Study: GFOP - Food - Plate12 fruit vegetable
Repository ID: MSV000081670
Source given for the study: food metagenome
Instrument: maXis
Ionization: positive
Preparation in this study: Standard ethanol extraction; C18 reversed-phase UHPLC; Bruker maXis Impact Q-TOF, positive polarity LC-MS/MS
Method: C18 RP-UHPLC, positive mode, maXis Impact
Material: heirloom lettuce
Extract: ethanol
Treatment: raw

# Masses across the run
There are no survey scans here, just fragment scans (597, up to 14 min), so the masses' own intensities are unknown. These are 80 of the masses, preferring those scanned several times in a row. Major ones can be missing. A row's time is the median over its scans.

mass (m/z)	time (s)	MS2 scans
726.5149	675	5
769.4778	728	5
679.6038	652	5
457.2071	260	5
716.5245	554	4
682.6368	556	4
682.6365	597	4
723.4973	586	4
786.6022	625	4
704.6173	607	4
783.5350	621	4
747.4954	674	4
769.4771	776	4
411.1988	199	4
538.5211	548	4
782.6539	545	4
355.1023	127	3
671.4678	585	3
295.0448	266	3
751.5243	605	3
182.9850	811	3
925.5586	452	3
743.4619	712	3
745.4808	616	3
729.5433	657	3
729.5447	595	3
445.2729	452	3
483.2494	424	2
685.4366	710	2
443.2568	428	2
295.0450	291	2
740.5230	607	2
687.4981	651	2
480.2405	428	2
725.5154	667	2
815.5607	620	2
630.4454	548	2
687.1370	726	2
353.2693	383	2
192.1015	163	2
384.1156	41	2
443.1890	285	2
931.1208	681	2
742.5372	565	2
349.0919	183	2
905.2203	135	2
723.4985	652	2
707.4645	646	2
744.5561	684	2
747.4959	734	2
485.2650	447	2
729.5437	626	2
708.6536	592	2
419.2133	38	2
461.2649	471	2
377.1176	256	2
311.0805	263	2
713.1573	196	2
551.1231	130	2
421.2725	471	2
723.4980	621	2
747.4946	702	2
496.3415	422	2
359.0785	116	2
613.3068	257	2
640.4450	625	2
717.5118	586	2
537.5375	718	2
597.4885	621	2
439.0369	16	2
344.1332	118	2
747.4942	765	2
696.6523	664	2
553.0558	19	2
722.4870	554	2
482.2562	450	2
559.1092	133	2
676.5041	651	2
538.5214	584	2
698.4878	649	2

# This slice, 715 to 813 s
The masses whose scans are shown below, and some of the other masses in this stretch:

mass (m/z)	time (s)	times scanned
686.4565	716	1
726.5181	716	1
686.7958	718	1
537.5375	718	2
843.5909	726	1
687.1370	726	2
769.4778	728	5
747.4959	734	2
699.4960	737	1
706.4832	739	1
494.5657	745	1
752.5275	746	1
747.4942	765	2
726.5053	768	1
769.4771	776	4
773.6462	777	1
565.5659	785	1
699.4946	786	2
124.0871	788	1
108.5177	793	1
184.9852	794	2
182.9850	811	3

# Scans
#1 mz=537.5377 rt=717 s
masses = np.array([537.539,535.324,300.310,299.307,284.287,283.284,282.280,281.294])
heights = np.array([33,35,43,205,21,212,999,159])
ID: [M+H]+ of C34H68N2O2; a weak lead is N-[2-(hexadecanoylamino)ethyl]hexadecanamide, CCCCCCCCCCCCCCCC(=O)NCCNC(=O)CCCCCCCCCCCCCCC or something close to it. Class: Fatty Acyls.
Peaks: 281.294 C18H37N2+ | 282.280 C18H36NO+ | 299.307 C18H39N2O+ | 537.539 C34H69N2O2+ precursor

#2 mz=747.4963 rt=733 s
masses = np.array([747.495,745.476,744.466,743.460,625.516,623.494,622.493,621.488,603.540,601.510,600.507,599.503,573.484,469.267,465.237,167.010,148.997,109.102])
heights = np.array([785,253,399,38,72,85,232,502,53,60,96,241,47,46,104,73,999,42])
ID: Ion C41H73NaO8P+, likely [M+Na]+ of C41H73O8P; structure open. Class: Glycerophospholipids.
Peaks: 109.102 C8H13+ | 148.997 C2H7NaO4P+ | 469.267 C23H43NaO6P+ | 603.540 C39H71O4+ | 625.516 C39H70NaO4+ | 747.495 C41H73NaO8P+ precursor
Structure candidates for C41H73O8P [M+Na]+, most likely first: 0.24 CCC=CCC=CCC=CCCCCCCCC(=O)OC(COC(=O)CCCCCCCC=CCCCCCCCC)COP(=O)(O)OCC | 0.07 CCCC=CCC=CCCCCCCCC(=O)OCC(COP(=O)(O)OCC)OC(=O)CCCCCCCCCC=CCC=CCCCCC | 0.69 something else

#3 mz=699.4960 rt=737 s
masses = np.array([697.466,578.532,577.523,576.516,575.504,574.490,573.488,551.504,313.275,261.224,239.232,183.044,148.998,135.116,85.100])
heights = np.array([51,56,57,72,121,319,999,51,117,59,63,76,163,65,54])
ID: [M+H]+ of C39H71O8P; a weak lead is CCC=CCC=CCC=CCCCCCCCC(=O)OC(COC(=O)CCCCCCCCCCCCCCC)COP(=O)(O)OCC or something close to it. Class: Glycerophospholipids.
Peaks: 85.100 C6H13+ | 135.116 C10H15+ | 183.044 C12H7O2+ | 313.275 C19H37O3+ | 551.504 C35H67O4+ | 573.488 C37H65O4+ | 575.504 C37H67O4+ | 577.523 C37H69O4+

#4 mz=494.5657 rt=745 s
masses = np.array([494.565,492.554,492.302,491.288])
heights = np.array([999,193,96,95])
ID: Composition C34H72N+; not identified further.

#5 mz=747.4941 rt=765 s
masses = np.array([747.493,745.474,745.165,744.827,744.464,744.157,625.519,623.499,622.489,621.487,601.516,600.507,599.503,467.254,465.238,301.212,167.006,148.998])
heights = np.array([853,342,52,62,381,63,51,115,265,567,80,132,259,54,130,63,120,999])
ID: Ion C41H73NaO8P+, likely [M+Na]+ of C41H73O8P; structure open. Class: Glycerophospholipids.
Peaks: 148.998 C2H7NaO4P+ | 301.212 C18H30NaO2+ | 623.499 C39H68NaO4+ | 625.519 C39H70NaO4+ | 747.493 C41H73NaO8P+ precursor
Structure candidates for C41H73O8P [M+Na]+, most likely first: 0.24 CCC=CCC=CCC=CCCCCCCCC(=O)OC(COC(=O)CCCCCCCC=CCCCCCCCC)COP(=O)(O)OCC | 0.07 CCCC=CCC=CCCCCCCCC(=O)OCC(COP(=O)(O)OCC)OC(=O)CCCCCCCCCC=CCC=CCCCCC | 0.69 something else

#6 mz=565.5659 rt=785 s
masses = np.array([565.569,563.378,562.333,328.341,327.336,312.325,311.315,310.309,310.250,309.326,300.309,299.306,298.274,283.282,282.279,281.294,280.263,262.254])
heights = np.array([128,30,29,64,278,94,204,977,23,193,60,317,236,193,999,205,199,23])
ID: [M+H]+ of C36H72N2O2; a weak lead is N-[2-(hexadecanoylamino)ethyl]octadecanamide, CCCCCCCCCCCCCCCCCC(=O)NCCNC(=O)CCCCCCCCCCCCCCC or something close to it.
Peaks: 280.263 C18H34NO+ | 281.294 C18H37N2+ | 282.279 C18H36NO+ | 298.274 C18H36NO2+ | 299.306 C18H39N2O+ | 309.326 C20H41N2+ | 310.309 C20H40NO+ | 312.325 C20H42NO+ | 327.336 C20H43N2O+ | 565.569 C36H73N2O2+ precursor

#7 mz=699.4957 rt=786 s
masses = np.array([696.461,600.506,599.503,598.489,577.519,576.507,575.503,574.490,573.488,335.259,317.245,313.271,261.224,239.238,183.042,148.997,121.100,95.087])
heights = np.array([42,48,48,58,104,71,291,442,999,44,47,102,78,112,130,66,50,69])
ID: Ion C39H72O8P+, likely [M+H]+ of C39H71O8P; structure open. Class: Glycerophospholipids.
Peaks: 95.087 C7H11+ | 121.100 C9H13+ | 183.042 C5H12O5P+ | 239.238 C16H31O+ | 335.259 C21H35O3+ | 573.488 C37H65O4+ | 575.503 C37H67O4+ | 577.519 C37H69O4+ | 599.503 C39H67O4+

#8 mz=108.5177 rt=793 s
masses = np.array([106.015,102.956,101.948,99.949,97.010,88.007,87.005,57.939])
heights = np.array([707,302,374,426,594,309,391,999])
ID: Likely inorganic or metal-containing ion. A better scan would help confirm this.

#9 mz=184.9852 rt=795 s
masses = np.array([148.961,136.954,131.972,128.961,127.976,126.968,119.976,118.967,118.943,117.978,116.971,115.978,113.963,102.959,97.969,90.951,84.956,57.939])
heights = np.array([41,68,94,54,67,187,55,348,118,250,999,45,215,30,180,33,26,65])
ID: Likely inorganic or metal-containing ion.

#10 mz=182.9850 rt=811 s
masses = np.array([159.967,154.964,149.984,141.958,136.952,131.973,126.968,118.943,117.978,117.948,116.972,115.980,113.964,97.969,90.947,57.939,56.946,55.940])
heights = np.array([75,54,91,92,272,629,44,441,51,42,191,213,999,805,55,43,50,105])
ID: Likely inorganic or metal-containing ion.

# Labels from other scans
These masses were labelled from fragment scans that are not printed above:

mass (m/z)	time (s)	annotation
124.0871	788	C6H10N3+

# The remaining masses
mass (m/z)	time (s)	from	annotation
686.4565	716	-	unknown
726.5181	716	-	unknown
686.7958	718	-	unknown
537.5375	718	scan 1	tentatively N-[2-(hexadecanoylamino)ethyl]hexadecanamide or an isomer, C34H68N2O2 [M+H]+, usually a lab contaminant
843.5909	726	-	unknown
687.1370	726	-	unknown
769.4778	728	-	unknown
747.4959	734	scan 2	probably C41H73O8P [M+Na]+
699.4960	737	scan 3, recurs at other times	tentatively CCC=CCC=CCC=CCCCCCCCC(=O)OC(COC(=O)CCCCCCCCCCCCCCC)COP(=O)(O)OCC or an isomer, C39H71O8P [M+H]+ (perhaps background, or a peak's tail)
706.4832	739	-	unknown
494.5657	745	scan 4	probably C34H72N+
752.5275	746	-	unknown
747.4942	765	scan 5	probably C41H73O8P [M+Na]+
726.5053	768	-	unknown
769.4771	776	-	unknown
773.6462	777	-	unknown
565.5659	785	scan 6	tentatively N-[2-(hexadecanoylamino)ethyl]octadecanamide or an isomer, C36H72N2O2 [M+H]+, usually a lab contaminant
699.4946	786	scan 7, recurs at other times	probably C39H71O8P [M+H]+ (perhaps background, or a peak's tail)
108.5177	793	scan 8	probably an inorganic or metal-containing ion
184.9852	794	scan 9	probably an inorganic or metal-containing ion
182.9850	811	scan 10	probably an inorganic or metal-containing ion